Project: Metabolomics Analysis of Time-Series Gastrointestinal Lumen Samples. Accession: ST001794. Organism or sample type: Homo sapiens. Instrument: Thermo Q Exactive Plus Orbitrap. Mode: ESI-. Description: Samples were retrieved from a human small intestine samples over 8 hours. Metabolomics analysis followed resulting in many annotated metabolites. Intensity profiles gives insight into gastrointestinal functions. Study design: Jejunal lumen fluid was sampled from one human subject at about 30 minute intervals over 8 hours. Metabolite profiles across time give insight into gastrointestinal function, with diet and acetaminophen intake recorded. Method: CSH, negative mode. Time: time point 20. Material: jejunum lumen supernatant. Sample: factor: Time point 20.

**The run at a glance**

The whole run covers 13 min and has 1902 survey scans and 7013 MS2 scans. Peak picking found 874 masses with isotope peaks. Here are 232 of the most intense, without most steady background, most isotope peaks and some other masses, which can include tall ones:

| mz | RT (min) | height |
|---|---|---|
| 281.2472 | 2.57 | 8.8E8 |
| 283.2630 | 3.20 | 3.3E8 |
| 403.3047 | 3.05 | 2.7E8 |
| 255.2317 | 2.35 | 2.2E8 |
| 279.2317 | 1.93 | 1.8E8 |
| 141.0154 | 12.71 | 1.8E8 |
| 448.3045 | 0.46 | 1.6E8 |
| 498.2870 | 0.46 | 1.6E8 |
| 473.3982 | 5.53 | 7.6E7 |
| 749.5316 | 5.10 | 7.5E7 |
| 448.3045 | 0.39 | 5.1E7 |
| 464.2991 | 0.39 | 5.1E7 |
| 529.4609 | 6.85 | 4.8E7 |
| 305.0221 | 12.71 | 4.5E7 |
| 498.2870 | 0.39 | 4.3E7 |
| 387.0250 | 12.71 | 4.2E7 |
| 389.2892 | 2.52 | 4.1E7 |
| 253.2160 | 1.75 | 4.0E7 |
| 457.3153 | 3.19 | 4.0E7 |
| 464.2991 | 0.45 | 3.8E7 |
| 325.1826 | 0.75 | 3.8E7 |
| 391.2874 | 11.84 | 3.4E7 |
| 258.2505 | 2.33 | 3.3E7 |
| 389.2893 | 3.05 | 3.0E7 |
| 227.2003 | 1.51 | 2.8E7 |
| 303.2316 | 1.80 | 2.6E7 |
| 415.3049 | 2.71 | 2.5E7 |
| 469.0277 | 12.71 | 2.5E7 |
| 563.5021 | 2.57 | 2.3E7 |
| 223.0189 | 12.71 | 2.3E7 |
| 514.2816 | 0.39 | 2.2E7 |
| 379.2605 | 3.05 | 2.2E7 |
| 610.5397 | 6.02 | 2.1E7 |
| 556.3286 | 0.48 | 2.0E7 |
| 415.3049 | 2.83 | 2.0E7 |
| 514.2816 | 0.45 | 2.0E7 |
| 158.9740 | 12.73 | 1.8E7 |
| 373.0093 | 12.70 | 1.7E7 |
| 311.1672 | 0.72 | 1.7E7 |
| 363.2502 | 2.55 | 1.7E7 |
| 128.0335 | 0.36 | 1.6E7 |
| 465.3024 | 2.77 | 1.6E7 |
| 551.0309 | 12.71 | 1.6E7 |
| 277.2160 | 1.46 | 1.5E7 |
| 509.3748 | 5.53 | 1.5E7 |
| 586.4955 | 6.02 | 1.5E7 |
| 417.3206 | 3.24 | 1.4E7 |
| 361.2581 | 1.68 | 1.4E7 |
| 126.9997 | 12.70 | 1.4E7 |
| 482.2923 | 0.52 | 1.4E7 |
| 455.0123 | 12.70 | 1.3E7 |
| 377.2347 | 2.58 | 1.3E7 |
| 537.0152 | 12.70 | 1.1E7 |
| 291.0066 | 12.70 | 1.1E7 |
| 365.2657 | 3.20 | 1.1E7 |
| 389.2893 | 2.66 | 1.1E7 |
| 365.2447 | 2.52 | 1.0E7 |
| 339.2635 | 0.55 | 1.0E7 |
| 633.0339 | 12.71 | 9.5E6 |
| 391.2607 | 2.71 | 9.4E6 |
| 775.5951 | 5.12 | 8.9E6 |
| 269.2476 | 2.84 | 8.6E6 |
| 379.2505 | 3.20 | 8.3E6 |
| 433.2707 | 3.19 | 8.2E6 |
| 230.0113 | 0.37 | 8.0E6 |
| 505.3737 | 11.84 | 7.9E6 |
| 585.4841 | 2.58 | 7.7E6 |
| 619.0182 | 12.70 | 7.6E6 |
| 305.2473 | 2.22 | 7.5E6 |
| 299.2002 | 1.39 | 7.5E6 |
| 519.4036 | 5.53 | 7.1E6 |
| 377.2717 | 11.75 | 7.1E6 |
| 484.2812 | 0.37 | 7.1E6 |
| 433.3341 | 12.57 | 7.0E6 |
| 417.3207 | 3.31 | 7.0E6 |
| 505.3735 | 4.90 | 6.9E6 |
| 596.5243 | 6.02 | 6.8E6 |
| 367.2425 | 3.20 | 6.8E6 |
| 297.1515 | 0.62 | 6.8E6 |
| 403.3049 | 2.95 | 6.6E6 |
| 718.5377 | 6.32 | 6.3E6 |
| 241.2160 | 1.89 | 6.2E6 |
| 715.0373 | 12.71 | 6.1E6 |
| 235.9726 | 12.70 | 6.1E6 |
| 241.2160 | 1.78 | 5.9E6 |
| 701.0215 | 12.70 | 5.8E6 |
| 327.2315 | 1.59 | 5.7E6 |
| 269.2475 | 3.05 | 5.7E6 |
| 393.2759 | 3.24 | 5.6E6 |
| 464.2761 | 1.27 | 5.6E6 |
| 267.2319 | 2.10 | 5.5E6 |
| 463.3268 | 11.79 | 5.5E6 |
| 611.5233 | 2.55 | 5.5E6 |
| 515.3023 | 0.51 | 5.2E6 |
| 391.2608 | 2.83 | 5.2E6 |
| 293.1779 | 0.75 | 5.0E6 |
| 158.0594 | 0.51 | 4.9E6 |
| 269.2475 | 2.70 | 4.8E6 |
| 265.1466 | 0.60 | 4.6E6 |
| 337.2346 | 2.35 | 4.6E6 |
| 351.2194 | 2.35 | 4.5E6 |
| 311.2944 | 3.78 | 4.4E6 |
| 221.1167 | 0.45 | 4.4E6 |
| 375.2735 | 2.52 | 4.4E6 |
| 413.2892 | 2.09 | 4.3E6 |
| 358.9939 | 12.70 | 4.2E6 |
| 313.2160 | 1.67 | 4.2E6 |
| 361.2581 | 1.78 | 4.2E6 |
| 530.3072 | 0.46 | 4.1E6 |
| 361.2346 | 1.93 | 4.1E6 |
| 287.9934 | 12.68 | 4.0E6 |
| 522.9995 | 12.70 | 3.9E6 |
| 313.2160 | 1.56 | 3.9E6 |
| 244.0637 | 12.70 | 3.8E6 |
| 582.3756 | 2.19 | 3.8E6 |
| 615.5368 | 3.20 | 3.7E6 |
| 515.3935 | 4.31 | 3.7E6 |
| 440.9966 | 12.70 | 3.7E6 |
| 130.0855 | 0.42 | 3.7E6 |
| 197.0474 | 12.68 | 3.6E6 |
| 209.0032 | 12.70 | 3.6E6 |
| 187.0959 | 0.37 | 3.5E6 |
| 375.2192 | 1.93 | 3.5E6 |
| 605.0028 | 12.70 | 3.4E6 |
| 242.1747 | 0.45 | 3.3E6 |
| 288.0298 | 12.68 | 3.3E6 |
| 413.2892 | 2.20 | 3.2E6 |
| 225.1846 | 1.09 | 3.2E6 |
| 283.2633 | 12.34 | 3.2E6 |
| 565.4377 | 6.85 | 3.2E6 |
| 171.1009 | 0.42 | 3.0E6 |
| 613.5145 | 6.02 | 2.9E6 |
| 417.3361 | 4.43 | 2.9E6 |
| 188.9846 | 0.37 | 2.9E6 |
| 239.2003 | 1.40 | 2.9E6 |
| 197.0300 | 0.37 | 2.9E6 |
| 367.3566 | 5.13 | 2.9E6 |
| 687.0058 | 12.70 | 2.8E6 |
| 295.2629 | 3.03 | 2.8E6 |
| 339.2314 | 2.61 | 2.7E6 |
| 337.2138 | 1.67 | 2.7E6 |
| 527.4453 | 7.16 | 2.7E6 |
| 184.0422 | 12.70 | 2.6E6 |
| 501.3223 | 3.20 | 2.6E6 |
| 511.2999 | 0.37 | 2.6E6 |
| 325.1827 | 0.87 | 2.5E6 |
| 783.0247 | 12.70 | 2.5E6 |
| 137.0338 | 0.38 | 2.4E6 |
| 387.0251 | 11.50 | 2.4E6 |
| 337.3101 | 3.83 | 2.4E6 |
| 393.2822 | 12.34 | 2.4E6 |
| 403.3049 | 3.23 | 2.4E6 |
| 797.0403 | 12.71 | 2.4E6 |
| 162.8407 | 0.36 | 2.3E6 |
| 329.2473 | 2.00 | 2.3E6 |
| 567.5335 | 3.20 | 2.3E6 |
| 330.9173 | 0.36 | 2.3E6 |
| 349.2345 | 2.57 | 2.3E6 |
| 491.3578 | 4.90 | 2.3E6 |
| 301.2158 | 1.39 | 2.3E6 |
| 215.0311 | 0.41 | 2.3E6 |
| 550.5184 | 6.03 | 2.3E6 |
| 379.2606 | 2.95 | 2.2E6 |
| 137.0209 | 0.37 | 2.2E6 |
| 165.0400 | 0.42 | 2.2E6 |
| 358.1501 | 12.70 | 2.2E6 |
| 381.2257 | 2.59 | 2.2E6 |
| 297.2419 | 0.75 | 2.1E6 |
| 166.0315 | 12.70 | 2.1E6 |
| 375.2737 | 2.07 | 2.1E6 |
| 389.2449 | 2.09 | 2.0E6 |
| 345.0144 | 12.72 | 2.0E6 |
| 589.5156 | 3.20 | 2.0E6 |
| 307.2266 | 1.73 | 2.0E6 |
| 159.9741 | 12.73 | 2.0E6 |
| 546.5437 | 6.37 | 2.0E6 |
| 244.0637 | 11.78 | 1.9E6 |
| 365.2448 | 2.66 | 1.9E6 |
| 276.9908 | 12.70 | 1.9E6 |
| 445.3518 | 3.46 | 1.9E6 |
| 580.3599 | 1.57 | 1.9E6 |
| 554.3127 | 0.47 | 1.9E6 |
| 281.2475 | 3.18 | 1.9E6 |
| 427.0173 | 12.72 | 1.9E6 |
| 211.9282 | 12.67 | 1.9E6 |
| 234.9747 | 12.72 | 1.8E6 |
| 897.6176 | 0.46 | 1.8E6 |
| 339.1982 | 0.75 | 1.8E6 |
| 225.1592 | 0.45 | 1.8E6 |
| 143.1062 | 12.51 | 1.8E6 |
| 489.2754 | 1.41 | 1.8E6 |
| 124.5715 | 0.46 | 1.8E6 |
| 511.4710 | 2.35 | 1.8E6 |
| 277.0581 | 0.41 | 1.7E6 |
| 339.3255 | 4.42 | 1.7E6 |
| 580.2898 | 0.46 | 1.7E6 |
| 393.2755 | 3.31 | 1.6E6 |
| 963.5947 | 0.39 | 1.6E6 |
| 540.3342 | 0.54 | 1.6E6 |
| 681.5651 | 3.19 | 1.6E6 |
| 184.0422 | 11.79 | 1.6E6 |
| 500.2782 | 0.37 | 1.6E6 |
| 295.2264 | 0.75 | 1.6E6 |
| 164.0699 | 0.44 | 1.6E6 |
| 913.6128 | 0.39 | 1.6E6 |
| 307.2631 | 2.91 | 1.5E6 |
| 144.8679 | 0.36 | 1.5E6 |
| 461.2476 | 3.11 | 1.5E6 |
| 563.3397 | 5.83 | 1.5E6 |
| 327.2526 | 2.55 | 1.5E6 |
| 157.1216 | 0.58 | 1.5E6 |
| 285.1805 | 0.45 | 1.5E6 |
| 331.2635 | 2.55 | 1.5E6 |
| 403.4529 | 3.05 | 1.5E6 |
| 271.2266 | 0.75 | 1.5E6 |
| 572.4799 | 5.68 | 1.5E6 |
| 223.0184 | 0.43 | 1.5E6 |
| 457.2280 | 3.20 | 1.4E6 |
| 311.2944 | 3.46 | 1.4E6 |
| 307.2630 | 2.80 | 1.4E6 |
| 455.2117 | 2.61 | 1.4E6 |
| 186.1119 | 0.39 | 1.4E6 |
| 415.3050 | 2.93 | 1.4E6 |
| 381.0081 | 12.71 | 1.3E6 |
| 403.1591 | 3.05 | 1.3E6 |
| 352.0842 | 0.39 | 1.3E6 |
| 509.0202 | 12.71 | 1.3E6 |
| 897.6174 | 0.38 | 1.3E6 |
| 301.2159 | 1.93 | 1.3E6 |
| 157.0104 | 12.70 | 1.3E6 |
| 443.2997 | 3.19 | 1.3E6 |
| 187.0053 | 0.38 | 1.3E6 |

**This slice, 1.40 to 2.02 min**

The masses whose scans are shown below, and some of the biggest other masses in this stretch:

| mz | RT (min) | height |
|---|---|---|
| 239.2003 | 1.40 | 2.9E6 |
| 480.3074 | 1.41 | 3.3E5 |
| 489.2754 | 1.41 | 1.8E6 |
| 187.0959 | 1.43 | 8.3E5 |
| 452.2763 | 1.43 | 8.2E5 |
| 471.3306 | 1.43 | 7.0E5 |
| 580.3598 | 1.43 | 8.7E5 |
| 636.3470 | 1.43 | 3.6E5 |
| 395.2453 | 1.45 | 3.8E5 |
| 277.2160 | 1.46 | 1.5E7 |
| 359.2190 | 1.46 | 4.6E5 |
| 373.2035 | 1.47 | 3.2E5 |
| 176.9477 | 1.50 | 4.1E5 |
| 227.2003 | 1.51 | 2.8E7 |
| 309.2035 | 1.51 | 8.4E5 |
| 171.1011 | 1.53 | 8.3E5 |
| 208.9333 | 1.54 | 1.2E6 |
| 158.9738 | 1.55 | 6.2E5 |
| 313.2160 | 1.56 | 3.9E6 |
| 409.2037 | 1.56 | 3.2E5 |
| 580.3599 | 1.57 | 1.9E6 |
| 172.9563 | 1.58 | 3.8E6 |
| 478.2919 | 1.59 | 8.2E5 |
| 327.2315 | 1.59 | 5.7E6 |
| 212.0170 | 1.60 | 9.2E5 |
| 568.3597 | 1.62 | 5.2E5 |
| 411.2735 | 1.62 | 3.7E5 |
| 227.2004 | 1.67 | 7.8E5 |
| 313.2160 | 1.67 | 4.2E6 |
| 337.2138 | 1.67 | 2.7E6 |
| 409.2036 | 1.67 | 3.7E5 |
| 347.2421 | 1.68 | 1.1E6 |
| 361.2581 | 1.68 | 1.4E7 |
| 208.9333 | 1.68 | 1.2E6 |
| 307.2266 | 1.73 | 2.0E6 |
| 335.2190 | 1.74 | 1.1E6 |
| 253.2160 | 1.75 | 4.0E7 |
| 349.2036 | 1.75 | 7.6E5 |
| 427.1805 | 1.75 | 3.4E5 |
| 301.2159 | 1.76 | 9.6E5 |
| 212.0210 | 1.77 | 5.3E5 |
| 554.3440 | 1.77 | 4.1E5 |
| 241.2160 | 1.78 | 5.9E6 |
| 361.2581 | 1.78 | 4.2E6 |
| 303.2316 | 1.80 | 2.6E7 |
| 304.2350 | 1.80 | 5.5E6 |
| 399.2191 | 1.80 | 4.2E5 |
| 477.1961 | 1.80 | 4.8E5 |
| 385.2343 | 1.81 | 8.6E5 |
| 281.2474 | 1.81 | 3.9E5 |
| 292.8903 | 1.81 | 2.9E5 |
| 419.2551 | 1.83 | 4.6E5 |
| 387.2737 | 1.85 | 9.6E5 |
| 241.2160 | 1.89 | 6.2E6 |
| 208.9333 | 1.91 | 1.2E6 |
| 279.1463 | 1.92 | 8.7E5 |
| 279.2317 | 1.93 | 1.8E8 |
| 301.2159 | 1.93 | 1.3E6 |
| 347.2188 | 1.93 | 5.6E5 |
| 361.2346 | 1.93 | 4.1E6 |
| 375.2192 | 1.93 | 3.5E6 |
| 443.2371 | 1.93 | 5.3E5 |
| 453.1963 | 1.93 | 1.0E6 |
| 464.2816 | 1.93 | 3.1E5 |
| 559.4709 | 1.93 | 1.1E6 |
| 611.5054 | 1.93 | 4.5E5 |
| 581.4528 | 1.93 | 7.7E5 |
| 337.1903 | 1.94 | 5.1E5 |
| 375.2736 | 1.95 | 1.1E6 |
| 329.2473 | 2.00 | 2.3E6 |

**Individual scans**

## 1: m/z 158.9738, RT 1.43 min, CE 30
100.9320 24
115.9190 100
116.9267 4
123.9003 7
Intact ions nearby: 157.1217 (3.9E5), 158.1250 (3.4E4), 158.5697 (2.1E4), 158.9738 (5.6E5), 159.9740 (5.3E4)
Likely inorganic or metal-containing ion. Confidence 0.80.

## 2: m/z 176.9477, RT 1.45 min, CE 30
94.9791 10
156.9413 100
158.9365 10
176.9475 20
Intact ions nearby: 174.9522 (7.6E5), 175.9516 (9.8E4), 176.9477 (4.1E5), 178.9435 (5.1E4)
Losses from the precursor: H2O to 158.9365, HF to 156.9413.

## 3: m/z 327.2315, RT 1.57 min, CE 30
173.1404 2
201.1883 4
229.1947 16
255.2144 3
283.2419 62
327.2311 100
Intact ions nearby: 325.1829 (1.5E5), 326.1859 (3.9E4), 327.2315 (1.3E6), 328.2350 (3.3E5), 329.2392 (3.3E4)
Tentatively the lipid FA 22:6 (C22H32O2, [M-H]-). This scan alone may not settle the call. Confidence 0.59.
Annotated peaks:
229.1947 C17H25- (loss of C5H6O2)
283.2419 C21H31- (loss of CO2)
327.2311 C22H31O2- (precursor)

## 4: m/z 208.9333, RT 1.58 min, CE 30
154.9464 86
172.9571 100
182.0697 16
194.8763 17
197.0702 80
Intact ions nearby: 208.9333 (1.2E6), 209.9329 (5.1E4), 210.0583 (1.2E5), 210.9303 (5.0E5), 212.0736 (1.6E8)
Likely inorganic or metal-containing ion. Confidence 0.80.

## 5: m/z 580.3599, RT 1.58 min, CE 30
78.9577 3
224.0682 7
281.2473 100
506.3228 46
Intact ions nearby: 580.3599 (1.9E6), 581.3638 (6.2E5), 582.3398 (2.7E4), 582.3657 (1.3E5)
Tentatively the lipid LPC 18:1 (C26H52NO7P, [M+CH3COO]-). Confidence 0.57.
Annotated peaks:
224.0682 C7H15NO5P-
281.2473 C18H33O2-
506.3228 C25H49NO7P- (loss of C3H6O2)

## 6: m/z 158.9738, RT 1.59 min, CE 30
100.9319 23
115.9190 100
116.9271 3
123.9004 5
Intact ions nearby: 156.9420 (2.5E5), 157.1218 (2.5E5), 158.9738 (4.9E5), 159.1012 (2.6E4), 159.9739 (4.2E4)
Likely inorganic or metal-containing ion. Confidence 0.80.

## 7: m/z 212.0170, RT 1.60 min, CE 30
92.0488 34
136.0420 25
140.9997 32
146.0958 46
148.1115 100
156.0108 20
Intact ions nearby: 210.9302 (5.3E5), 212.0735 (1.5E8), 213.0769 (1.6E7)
No annotation. The spectrum may be mixed.

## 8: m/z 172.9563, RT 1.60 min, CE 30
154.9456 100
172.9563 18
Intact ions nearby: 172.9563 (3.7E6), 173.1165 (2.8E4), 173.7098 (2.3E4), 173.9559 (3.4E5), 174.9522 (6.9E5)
Tentative composition C7H3Cl2O-. May be an in-source fragment. Confidence 0.82.

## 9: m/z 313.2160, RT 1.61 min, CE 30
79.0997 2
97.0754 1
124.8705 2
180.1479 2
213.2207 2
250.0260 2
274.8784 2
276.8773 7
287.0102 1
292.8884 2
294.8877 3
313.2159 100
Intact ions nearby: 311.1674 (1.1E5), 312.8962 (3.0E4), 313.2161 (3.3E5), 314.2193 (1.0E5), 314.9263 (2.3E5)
Tentative composition C21H29O2-. This scan alone may not settle the call.

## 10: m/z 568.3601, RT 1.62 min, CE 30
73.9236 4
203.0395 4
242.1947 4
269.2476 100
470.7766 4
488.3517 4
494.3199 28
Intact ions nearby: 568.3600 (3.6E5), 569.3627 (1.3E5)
The ion is C27H55NO9P-. This scan alone may not settle the call. Confidence 0.97.
Annotated peaks:
269.2476 C17H33O2-
494.3199 C24H49NO7P- (loss of C3H6O2)

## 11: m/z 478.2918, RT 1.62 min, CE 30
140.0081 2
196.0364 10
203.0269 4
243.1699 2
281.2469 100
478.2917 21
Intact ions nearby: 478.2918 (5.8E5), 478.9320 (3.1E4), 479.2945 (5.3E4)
Tentatively the lipid LPE 18:1 (C23H46NO7P, [M-H]-). Confidence 0.56.
Annotated peaks:
196.0364 C5H11NO5P-
281.2469 C18H33O2-
478.2917 C23H45NO7P- (precursor)

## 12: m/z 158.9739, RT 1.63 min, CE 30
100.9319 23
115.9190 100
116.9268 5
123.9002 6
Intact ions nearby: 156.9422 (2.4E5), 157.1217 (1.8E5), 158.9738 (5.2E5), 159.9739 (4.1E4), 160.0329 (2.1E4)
Likely inorganic or metal-containing ion. Confidence 0.80.

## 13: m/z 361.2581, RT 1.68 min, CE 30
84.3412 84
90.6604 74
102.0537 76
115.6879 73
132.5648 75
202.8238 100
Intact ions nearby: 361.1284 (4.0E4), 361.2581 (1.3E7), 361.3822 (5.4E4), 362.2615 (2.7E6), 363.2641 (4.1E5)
Tentative composition C19H37O6-. This scan alone may not settle the call. Some main peaks are unassigned, so the spectrum may be mixed.

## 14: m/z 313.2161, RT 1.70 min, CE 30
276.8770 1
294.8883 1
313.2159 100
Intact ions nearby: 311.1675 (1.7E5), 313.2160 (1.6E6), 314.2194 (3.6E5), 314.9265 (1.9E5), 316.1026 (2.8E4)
Tentative composition C21H29O2-. This scan alone may not settle the call.

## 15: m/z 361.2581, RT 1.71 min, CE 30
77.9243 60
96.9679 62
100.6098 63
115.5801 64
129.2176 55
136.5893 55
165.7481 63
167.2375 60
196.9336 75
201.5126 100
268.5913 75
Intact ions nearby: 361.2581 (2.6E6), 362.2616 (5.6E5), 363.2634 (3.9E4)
Tentative composition C19H37O6-. This scan alone may not settle the call. Some main peaks are unassigned, so the spectrum may be mixed.

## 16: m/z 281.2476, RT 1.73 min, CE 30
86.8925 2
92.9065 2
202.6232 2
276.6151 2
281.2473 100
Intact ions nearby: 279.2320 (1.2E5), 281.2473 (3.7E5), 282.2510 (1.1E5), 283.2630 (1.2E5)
Tentative composition C18H33O2-. This scan alone may not settle the call.

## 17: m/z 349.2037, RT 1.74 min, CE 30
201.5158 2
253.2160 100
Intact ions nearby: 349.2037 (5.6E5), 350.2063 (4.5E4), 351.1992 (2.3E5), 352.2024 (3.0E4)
The ion is C20H29O5-. This scan alone may not settle the call.

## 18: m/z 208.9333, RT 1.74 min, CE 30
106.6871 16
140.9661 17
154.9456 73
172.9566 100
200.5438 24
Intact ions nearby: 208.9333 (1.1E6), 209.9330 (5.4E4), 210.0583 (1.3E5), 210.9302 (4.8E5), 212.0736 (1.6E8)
C7H4Cl3O-; most likely C7H5Cl3O as [M-H]-. No structure assigned. Confidence 0.85.
Annotated peaks:
172.9566 C7H3Cl2O- (loss of HCl)

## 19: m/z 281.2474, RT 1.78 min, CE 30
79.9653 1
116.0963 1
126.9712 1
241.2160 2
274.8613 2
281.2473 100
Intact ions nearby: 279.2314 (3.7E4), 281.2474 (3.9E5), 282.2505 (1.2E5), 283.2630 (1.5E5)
Tentative composition C18H33O2-. This scan alone may not settle the call.

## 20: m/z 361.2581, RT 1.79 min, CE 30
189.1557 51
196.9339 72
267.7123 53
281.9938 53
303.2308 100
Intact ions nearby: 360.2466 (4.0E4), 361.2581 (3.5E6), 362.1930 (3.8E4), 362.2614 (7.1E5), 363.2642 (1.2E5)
Tentative composition C19H37O6-. This scan alone may not settle the call. Some main peaks are unassigned, so the spectrum may be mixed.

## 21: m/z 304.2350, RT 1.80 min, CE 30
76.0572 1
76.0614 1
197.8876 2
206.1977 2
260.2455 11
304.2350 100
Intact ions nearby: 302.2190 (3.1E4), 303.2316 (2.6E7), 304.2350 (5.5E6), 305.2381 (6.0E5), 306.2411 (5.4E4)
Tentative composition C20H31O2-. The selected precursor is its M+1 isotope peak.

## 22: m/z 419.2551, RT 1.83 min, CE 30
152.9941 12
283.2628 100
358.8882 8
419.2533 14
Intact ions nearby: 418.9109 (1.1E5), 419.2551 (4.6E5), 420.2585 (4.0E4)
Tentative formulas, best first: C23H35N2O5-, score 0.37.

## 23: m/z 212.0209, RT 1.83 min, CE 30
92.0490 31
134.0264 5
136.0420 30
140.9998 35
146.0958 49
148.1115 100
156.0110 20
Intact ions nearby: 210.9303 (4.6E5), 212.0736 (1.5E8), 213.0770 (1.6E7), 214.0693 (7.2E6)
No annotation. The spectrum may be mixed.

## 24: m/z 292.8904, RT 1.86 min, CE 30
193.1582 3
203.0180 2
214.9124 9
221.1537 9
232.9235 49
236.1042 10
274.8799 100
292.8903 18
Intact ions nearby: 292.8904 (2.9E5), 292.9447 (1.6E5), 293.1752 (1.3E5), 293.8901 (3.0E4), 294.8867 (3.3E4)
Likely inorganic or metal-containing ion. Confidence 0.80. The spectrum may be mixed.

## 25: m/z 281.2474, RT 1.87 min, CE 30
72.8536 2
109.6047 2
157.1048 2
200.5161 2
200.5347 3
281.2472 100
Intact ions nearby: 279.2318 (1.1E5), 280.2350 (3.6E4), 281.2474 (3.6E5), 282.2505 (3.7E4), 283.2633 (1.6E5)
Tentative composition C18H33O2-. This scan alone may not settle the call.

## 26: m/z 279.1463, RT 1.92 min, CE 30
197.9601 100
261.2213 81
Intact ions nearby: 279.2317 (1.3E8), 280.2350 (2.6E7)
Tentative composition C12H23O7-. Another ion of the same compound would help confirm this. The spectrum may be mixed.

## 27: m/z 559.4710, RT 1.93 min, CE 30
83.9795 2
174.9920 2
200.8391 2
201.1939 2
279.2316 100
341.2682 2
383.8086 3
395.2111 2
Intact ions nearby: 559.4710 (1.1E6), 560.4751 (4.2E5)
The ion is C36H63O4-. This scan alone may not settle the call. Confidence 0.93.
Annotated peaks:
279.2316 C18H31O2-

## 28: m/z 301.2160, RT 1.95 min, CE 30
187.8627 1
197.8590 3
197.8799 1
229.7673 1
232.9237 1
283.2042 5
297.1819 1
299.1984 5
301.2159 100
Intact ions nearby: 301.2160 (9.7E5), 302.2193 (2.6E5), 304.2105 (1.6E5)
Tentative composition C20H29O2-. This scan alone may not settle the call.

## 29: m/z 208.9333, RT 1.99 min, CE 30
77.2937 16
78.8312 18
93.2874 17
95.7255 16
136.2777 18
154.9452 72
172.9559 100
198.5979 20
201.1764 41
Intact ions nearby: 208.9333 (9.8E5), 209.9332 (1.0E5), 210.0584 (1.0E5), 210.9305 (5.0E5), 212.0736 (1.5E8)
C7H4Cl3O-; most likely C7H5Cl3O as [M-H]-. No structure assigned. This scan alone may not settle the call. Confidence 0.79.
Annotated peaks:
172.9559 C7H3Cl2O- (loss of HCl)

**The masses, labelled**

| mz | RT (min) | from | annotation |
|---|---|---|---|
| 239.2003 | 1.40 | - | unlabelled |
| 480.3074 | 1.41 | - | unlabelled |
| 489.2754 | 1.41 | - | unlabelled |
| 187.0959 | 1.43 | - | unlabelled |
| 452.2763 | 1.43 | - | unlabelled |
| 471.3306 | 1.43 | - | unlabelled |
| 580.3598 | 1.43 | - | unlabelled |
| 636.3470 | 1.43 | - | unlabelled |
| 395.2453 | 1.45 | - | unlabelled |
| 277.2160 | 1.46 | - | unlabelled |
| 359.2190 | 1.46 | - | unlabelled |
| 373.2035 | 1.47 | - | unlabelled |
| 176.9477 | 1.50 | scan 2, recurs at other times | unlabelled (perhaps background, or a peak's tail) |
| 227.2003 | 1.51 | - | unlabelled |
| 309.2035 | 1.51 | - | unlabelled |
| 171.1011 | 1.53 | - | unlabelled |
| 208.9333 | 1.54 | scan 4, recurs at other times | probably an inorganic or metal-containing ion (perhaps background, or a peak's tail) |
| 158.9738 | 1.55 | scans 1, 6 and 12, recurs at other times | probably an inorganic or metal-containing ion (perhaps background, or a peak's tail) |
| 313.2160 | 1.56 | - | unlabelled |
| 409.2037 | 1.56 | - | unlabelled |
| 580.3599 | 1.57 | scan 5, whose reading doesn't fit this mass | unlabelled |
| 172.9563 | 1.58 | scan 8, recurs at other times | tentatively C7H3Cl2O- (perhaps background, or a peak's tail) |
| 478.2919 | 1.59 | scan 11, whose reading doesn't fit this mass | unlabelled |
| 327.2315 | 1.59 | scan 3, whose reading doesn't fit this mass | unlabelled |
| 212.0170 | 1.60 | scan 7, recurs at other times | unlabelled (perhaps background, or a peak's tail) |
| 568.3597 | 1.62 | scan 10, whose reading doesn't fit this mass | unlabelled |
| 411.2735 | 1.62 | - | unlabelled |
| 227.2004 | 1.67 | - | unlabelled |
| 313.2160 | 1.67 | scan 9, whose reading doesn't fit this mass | unlabelled |
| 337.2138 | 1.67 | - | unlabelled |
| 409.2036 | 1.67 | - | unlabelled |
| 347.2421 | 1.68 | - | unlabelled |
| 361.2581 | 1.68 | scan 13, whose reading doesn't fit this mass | unlabelled |
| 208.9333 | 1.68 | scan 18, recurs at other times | probably C7H5Cl3O [M-H]- (perhaps background, or a peak's tail) |
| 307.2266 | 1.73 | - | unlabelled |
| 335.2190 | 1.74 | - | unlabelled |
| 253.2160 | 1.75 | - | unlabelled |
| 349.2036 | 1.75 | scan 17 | probably C20H29O5- |
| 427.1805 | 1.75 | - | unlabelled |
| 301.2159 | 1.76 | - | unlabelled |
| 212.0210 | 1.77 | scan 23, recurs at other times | unlabelled (perhaps background, or a peak's tail) |
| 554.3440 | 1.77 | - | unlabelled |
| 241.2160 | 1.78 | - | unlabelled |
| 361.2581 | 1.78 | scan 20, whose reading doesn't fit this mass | unlabelled |
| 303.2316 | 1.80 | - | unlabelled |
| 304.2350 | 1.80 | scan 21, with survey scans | probably an isotope peak of 303.2316 |
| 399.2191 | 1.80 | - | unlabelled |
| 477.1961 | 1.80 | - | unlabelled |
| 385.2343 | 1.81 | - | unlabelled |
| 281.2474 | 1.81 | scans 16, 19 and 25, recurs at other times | tentatively C18H33O2- (perhaps background, or a peak's tail) |
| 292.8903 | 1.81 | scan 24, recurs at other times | probably an inorganic or metal-containing ion (perhaps background, or a peak's tail) |
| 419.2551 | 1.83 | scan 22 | unlabelled |
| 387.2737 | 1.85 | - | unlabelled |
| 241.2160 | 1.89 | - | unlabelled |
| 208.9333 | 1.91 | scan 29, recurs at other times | probably C7H5Cl3O [M-H]- (perhaps background, or a peak's tail) |
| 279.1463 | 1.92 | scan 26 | tentatively C12H23O7- (the spectrum may be mixed) |
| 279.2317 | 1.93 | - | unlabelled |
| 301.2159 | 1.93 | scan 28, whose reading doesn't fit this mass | unlabelled |
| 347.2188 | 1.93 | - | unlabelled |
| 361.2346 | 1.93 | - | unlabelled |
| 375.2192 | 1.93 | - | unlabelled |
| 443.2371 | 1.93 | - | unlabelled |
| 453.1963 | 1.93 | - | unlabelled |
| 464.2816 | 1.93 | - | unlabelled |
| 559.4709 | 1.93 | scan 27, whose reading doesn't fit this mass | unlabelled |
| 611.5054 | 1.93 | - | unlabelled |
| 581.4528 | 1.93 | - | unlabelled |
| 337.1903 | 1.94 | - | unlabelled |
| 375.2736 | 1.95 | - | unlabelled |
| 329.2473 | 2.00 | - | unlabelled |